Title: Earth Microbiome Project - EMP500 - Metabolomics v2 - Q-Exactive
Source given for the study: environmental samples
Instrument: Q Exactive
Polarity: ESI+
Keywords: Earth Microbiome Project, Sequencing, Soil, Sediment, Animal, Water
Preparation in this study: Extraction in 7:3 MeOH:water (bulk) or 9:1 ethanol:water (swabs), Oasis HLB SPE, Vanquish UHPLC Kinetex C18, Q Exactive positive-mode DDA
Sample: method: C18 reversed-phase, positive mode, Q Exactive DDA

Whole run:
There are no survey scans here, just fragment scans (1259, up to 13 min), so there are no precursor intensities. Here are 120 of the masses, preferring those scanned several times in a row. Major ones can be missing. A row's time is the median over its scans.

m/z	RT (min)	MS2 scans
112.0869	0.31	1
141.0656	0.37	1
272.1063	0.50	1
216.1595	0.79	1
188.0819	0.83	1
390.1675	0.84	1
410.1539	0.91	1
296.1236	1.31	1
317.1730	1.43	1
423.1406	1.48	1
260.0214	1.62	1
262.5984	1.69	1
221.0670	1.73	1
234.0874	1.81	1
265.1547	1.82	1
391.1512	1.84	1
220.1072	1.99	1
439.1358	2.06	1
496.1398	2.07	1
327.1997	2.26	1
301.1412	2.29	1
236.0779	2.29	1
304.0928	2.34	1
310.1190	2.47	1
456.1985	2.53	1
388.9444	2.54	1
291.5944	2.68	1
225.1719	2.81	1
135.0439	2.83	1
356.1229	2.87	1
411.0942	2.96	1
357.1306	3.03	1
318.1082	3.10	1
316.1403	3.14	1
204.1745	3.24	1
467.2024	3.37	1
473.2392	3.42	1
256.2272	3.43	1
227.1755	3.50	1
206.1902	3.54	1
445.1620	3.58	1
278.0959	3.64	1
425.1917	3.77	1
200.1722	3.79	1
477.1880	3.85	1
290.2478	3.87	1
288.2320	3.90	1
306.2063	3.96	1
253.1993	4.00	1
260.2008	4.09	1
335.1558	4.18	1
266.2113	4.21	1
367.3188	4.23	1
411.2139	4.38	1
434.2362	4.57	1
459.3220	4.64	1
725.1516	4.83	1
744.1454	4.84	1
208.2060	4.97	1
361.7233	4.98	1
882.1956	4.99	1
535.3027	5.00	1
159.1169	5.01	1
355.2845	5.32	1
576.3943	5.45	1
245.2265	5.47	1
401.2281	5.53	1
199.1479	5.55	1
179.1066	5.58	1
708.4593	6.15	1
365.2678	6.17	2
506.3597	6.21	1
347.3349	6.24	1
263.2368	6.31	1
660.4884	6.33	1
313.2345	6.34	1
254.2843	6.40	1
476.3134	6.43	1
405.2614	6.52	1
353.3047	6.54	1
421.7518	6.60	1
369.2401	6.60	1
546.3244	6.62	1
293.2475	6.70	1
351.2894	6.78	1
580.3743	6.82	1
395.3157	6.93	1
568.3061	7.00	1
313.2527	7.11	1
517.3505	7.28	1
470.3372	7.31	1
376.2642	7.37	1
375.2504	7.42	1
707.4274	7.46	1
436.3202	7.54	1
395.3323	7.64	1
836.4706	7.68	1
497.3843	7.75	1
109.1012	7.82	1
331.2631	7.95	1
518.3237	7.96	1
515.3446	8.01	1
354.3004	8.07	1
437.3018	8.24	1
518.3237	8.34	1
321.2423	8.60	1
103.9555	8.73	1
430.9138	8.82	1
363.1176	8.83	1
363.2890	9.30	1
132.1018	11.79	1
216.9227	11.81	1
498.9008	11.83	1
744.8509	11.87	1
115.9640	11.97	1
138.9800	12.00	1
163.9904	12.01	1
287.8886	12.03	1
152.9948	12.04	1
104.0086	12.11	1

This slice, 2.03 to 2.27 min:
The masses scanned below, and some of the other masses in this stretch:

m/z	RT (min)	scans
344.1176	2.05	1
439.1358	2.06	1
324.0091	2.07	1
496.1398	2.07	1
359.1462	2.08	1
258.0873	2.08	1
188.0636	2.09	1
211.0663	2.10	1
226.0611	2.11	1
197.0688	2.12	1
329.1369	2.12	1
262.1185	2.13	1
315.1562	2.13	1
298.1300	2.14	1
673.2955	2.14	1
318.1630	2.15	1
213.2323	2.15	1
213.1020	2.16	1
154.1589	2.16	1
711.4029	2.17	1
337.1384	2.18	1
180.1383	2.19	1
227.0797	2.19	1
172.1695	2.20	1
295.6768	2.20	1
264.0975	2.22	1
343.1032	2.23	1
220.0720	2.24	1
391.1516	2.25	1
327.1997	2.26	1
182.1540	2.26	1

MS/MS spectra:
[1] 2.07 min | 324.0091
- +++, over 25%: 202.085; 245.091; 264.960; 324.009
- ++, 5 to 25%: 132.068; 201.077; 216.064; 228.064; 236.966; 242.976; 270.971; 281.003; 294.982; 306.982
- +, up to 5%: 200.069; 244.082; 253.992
Likely formula C11H10BrN5O2 ([M+H]+, ion C11H11BrN5O2+).
Fragment ions: m/z 324.009 C11H11BrN5O2+ (precursor) | m/z 306.982 C11H8BrN4O2+ loss of NH3 | m/z 294.982 C10H8BrN4O2+ loss of CH3N | m/z 281.003 C10H10BrN4O+ loss of HNCO | m/z 270.971 C7H6BrN5O2+• | m/z 264.960 C10H6BrN2O2+ loss of CH5N3 | m/z 253.992 C9H9BrN3O+ loss of C2H2N2O | m/z 245.091 C11H11N5O2+• | m/z 242.976 C8H8BrN2O2+ loss of C3H3N3 | m/z 236.966 C9H6BrN2O+ loss of C2H5N3O | m/z 228.064 C11H8N4O2+• | m/z 202.085 C10H10N4O+• | m/z 201.077 C10H9N4O+

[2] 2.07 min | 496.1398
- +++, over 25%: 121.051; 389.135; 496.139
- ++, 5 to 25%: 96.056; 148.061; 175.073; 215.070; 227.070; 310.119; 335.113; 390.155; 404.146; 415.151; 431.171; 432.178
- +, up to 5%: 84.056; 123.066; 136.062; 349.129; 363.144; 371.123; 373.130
Small ions: 148.061 C6H6N5+, 121.051 C5H5N4+, 96.056 C4H6N3+. Candidate ion formulas, none certain: C22H22N7O5S+ 0.09. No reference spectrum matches.

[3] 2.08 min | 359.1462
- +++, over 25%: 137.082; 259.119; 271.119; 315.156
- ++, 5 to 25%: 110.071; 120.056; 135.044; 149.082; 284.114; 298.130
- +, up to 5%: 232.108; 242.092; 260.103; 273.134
The ion is C16H19N6O4+. Another ion of the same compound would help confirm this.
Fragment ions: m/z 315.156 C15H19N6O2+ loss of CO2 | m/z 298.130 C15H16N5O2+ loss of CH3NO2 | m/z 284.114 C14H14N5O2+ loss of C2H5NO2 | m/z 273.134 C14H17N4O2+ loss of C2H2N2O2 | m/z 271.119 C14H15N4O2+ loss of C2H4N2O2 | m/z 259.119 C13H15N4O2+ | m/z 149.082 C7H9N4+ | m/z 137.082 C6H9N4+ | m/z 135.044 C8H7O2+ | m/z 120.056 C6H6N3+ | m/z 110.071 C5H8N3+

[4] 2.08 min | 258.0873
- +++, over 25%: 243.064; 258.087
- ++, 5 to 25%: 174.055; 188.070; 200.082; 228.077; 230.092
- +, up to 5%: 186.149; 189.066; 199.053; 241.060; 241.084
Likely formula C13H11N3O3 ([M+H]+, ion C13H12N3O3+).
Fragment ions: m/z 258.087 C13H12N3O3+ (precursor) | m/z 243.064 C12H9N3O3+• | m/z 241.060 C13H9N2O3+ loss of NH3 | m/z 230.092 C12H12N3O2+ loss of CO | m/z 228.077 C12H10N3O2+ loss of CH2O | m/z 200.082 C11H10N3O+ loss of C2H2O2 | m/z 189.066 C10H9N2O2+ loss of C3H3NO | m/z 188.070 C11H10NO2+ loss of C2H2N2O | m/z 174.055 C10H8NO2+ loss of C3H4N2O

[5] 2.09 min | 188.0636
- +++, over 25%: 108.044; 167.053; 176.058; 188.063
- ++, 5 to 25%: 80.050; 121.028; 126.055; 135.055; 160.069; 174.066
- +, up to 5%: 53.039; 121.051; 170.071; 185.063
Formula: undetermined. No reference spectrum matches.

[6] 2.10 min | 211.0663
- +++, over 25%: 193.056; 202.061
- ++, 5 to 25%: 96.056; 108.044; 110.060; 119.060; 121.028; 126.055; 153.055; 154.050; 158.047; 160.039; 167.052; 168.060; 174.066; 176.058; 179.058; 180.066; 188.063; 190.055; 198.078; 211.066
Neutral losses: H2O to 193.056, HNCO to 168.060. Small ions: 119.060 C7H7N2+, 110.060 C6H8NO+, 108.044 C6H6NO+, 96.056 C4H6N3+. Formula: undetermined. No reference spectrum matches.

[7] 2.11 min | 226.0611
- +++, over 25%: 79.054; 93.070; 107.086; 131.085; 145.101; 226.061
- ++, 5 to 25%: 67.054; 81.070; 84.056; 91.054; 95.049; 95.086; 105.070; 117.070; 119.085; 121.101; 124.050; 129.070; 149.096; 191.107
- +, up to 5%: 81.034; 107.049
Small ions: 149.096 C10H13O+, 145.101 C11H13+, 131.085 C10H11+, 129.070 C10H9+, 121.101 C9H13+, 119.085 C9H11+, 117.070 C9H9+, 107.086 C8H11+, 105.070 C8H9+, 95.086 C7H11+, 95.049 C6H7O+, 93.070 C7H9+, 91.054 C7H7+, 84.056 C3H6N3+, 81.070 C6H9+, 79.054 C6H7+, 67.054 C5H7+. Formula: undetermined. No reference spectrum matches.

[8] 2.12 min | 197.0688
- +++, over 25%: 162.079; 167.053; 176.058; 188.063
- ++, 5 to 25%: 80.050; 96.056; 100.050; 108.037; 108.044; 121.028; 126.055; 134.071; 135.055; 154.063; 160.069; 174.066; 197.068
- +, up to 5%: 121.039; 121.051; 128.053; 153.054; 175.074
Neutral losses: HNCO to 154.063. Small ions: 134.071 C7H8N3+, 126.055 C6H8NO2+, 108.044 C6H6NO+, 100.050 C3H6N3O+, 96.056 C4H6N3+, 80.050 C5H6N+. Formula: undetermined. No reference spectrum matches.

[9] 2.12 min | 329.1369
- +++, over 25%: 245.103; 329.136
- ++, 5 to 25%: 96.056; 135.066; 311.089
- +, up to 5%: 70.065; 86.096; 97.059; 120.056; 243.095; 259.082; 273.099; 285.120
Small ions: 135.066 C6H7N4+, 120.056 C6H6N3+, 96.056 C4H6N3+. Formula: undetermined. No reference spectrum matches.

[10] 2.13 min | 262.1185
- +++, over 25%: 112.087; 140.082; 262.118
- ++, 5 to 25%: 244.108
The ion is C13H16N3O3+.
Fragment ions: m/z 262.118 C13H16N3O3+ (precursor) | m/z 244.108 C13H14N3O2+ loss of H2O | m/z 140.082 C6H10N3O+ | m/z 112.087 C5H10N3+

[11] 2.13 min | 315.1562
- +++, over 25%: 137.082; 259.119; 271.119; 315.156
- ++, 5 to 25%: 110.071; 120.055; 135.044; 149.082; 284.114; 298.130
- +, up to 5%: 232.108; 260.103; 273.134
Likely formula C15H18N6O2 ([M+H]+, ion C15H19N6O2+). Class: Benzodioxoles.
Fragment ions: m/z 315.156 C15H19N6O2+ (precursor) | m/z 298.130 C15H16N5O2+ loss of NH3 | m/z 284.114 C14H14N5O2+ loss of CH5N | m/z 273.134 C14H17N4O2+ loss of CH2N2 | m/z 271.119 C14H15N4O2+ loss of CH4N2 | m/z 259.119 C13H15N4O2+ loss of C2H4N2 | m/z 149.082 C7H9N4+ | m/z 137.082 C6H9N4+ | m/z 135.044 C8H7O2+ | m/z 120.055 C6H6N3+ | m/z 110.071 C5H8N3+

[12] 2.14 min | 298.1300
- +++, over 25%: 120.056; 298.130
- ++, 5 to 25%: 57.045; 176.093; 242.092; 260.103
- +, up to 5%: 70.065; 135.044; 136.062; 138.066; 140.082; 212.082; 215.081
Elutes with scan 11, and the two masses fit one molecule, C15H18N6O2, as [M+H]+ there and [M+H-NH3]+ here. So this ion is probably C15H16N5O2+.
Fragment ions: m/z 298.130 C15H16N5O2+ (precursor) | m/z 242.092 C13H12N3O2+ loss of C2H4N2 | m/z 215.081 C12H11N2O2+ loss of C3H5N3 | m/z 212.082 C12H10N3O+ loss of C3H6N2O | m/z 176.093 C8H10N5+ | m/z 140.082 C6H10N3O+ | m/z 138.066 C6H8N3O+ | m/z 136.062 C5H6N5+ | m/z 135.044 C8H7O2+ | m/z 120.056 C6H6N3+ | m/z 70.065 C4H8N+ | m/z 57.045 C2H5N2+

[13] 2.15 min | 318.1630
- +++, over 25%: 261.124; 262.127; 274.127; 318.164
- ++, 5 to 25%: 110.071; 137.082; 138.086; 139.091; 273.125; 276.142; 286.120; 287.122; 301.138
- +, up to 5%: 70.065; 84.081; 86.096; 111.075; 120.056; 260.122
Neutral losses: NH3 to 301.138, CH5N to 287.122. Small ions: 137.082 C6H9N4+, 110.071 C5H8N3+. Formula: undetermined. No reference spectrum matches.

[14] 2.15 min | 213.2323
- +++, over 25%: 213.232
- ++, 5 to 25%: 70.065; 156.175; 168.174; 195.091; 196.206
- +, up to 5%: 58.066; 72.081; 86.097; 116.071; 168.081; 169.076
Likely formula C13H28N2 ([M+H]+, ion C13H29N2+).
Fragment ions: m/z 213.232 C13H29N2+ (precursor) | m/z 196.206 C13H26N+ loss of NH3 | m/z 168.174 C11H22N+ loss of C2H7N | m/z 156.175 C10H22N+ loss of C3H7N | m/z 86.097 C5H12N+ | m/z 72.081 C4H10N+ | m/z 70.065 C4H8N+ | m/z 58.066 C3H8N+

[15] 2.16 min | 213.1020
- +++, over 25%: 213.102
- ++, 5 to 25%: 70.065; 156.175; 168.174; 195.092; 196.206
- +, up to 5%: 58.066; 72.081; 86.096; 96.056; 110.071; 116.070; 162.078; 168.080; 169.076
Best ion formula, uncertain: C13H13N2O+. Another ion of the same compound would help confirm this.

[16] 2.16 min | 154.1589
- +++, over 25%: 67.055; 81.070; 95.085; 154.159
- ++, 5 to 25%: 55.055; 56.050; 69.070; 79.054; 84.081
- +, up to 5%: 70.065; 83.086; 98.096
The ion is C10H20N+.
Fragment ions: m/z 154.159 C10H20N+ (precursor) | m/z 95.085 C7H11+ loss of C3H9N | m/z 84.081 C5H10N+ loss of C5H10 | m/z 83.086 C6H11+ loss of C4H9N | m/z 81.070 C6H9+ loss of C4H11N | m/z 79.054 C6H7+ | m/z 69.070 C5H9+ loss of C5H11N | m/z 67.055 C5H7+ loss of C5H13N | m/z 56.050 C3H6N+ loss of C7H14 | m/z 55.055 C4H7+ loss of C6H13N

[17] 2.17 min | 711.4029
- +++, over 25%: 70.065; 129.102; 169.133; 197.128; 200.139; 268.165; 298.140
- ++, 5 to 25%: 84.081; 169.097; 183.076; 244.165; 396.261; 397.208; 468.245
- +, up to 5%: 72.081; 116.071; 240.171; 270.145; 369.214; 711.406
Small ions: 169.133 C9H17N2O+, 169.097 C8H13N2O2+, 129.102 C6H13N2O+, 84.081 C5H10N+, 70.065 C4H8N+. Formula: undetermined. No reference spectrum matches.

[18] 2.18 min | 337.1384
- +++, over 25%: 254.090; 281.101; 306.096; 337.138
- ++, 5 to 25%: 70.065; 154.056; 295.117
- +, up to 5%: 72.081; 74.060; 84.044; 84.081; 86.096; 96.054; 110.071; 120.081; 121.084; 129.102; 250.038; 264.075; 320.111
Appears at about the same time as scan 11, and the two masses fit one molecule, C15H18N6O2, as [M+H]+ there and [M+Na]+ here. So this ion is probably C15H18N6NaO2+.
Fragment ions: m/z 337.138 C15H18N6NaO2+ (precursor) | m/z 320.111 C15H15N5NaO2+ loss of NH3 | m/z 306.096 C14H13N5NaO2+ loss of CH5N | m/z 295.117 C14H16N4NaO2+ loss of CH2N2 | m/z 281.101 C13H14N4NaO2+ loss of C2H4N2 | m/z 264.075 C13H11N3NaO2+ loss of C2H7N3 | m/z 254.090 C12H13N3NaO2+ loss of C3H5N3 | m/z 129.102 C6H13N2O+ | m/z 120.081 C8H10N+ | m/z 110.071 C5H8N3+ | m/z 86.096 C5H12N+ | m/z 84.081 C5H10N+ | m/z 72.081 C4H10N+ | m/z 70.065 C4H8N+

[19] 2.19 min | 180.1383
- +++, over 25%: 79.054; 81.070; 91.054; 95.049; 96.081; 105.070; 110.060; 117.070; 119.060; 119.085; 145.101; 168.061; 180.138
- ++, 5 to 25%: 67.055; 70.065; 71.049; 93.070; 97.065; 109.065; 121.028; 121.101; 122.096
The ion is C11H18NO+.
Fragment ions: m/z 180.138 C11H18NO+ (precursor) | m/z 145.101 C11H13+ loss of H2O + NH3 | m/z 122.096 C8H12N+ loss of C3H6O | m/z 121.101 C9H13+ loss of C2H5NO | m/z 119.085 C9H11+ loss of C2H7NO | m/z 117.070 C9H9+ | m/z 110.060 C6H8NO+ loss of C5H10 | m/z 109.065 C7H9O+ loss of C4H9N | m/z 105.070 C8H9+ loss of C3H9NO | m/z 97.065 C6H9O+ loss of C5H9N | m/z 96.081 C6H10N+ loss of C5H8O | m/z 95.049 C6H7O+ loss of C5H11N | m/z 93.070 C7H9+ loss of C4H9NO | m/z 91.054 C7H7+ loss of C4H11NO | m/z 81.070 C6H9+ loss of C5H9NO | m/z 79.054 C6H7+ | m/z 71.049 C4H7O+ | m/z 70.065 C4H8N+ | m/z 67.055 C5H7+

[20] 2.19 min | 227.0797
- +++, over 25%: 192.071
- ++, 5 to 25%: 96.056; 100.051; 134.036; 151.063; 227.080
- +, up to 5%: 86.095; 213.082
Small ions: 96.056 C4H6N3+. Formula: undetermined. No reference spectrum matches.

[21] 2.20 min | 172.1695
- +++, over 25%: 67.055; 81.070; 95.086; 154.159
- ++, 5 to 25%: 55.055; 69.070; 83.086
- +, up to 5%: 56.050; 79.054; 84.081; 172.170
Likely formula C10H21NO ([M+H]+, ion C10H22NO+).
Fragment ions: m/z 172.170 C10H22NO+ (precursor) | m/z 154.159 C10H20N+ loss of H2O | m/z 95.086 C7H11+ | m/z 84.081 C5H10N+ loss of C5H12O | m/z 83.086 C6H11+ loss of C4H11NO | m/z 81.070 C6H9+ | m/z 69.070 C5H9+ | m/z 67.055 C5H7+ | m/z 56.050 C3H6N+ | m/z 55.055 C4H7+

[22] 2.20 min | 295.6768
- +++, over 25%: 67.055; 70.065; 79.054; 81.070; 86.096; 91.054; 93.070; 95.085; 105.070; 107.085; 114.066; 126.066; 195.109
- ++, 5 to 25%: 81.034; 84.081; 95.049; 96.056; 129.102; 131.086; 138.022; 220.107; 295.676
Small ions: 95.085 C7H11+, 95.049 C6H7O+, 93.070 C7H9+, 91.054 C7H7+, 86.096 C5H12N+, 84.081 C5H10N+, 81.070 C6H9+, 81.034 C5H5O+, 79.054 C6H7+, 70.065 C4H8N+, 67.055 C5H7+. Formula: undetermined. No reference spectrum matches.

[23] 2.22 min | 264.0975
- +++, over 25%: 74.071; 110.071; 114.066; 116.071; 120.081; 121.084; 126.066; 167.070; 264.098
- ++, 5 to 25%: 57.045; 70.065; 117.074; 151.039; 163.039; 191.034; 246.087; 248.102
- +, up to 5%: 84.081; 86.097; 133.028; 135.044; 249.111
Best ion formula, uncertain: C12H14N3O4+.
Fragment ions: m/z 264.098 C12H14N3O4+ (precursor) | m/z 246.087 C12H12N3O3+ loss of H2O | m/z 191.034 C10H7O4+ loss of C2H7N3 | m/z 167.070 C9H11O3+ loss of C3H3N3O | m/z 163.039 C9H7O3+ | m/z 151.039 C8H7O3+ | m/z 135.044 C8H7O2+ | m/z 133.028 C8H5O2+ | m/z 126.066 C5H8N3O+ | m/z 120.081 C8H10N+ | m/z 116.071 C5H10NO2+ | m/z 114.066 C4H8N3O+ | m/z 110.071 C5H8N3+ | m/z 70.065 C4H8N+ | m/z 57.045 C2H5N2+
Candidates for C12H13N3O4 [M+H]+, with the chance of each: Olaquindox, Cc1c(C(=O)NCCO)[n+](=O)c2ccccc2n1[O-] (19%) | not listed (81%)

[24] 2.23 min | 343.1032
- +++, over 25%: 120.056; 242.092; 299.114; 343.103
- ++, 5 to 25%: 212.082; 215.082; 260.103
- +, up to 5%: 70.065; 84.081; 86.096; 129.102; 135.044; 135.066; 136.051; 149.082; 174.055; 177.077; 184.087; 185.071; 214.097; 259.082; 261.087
Neutral losses: CO2 to 299.114. Small ions: 149.082 C7H9N4+, 129.102 C6H13N2O+, 120.056 C6H6N3+, 86.096 C5H12N+, 84.081 C5H10N+. Formula: undetermined. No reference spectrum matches.

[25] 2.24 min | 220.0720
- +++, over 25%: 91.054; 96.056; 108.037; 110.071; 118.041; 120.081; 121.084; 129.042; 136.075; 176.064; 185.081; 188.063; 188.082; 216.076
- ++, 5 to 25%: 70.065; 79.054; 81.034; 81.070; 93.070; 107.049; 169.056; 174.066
Neutral losses: CH2O2 to 174.066. Small ions: 174.066 C9H8N3O+, 120.081 C8H10N+, 110.071 C5H8N3+, 107.049 C7H7O+, 96.056 C4H6N3+, 93.070 C7H9+, 91.054 C7H7+, 81.070 C6H9+, 81.034 C5H5O+, 79.054 C6H7+, 70.065 C4H8N+. Formula: undetermined. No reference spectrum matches.

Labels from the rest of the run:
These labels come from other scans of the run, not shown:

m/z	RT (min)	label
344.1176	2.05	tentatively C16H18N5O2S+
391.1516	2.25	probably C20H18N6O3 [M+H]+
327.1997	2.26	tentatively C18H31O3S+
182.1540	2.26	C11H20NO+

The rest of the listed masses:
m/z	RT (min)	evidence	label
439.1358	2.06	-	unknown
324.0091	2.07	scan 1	probably C11H10BrN5O2 [M+H]+
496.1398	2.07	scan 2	unknown
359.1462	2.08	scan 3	probably C16H19N6O4+
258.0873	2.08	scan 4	probably C13H11N3O3 [M+H]+
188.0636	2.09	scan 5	unknown
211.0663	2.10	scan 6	unknown
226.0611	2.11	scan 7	unknown
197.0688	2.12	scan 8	unknown
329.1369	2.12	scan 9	unknown
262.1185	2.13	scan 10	C13H16N3O3+
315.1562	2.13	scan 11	probably C15H18N6O2 [M+H]+
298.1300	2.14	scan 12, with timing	probably [M+H-NH3]+ of the molecule that gives 315.1562 (C15H18N6O2)
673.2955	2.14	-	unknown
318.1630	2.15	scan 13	unknown
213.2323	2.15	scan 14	probably C13H28N2 [M+H]+
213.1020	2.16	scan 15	tentatively C13H13N2O+
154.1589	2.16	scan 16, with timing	probably [M+H-H2O]+ of the molecule that gives 172.1695 (C10H21NO)
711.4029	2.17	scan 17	unknown
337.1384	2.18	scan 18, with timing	probably [M+Na]+ of the molecule that gives 315.1562 (C15H18N6O2)
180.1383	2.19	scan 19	C11H18NO+
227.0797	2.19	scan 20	unknown
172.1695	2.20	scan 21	probably C10H21NO [M+H]+
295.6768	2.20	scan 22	unknown
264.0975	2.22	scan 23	tentatively C12H14N3O4+
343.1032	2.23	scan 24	unknown
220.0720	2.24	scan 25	unknown

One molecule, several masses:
- At 2.13 min, 3 masses probably come from one molecule, C15H18N6O2: 315.1562 [M+H]+, 337.1384 [M+Na]+ and 298.1300 [M+H-NH3]+.
- At 2.20 min, 2 masses probably come from one molecule, C10H21NO: 172.1695 [M+H]+ and 154.1589 [M+H-H2O]+.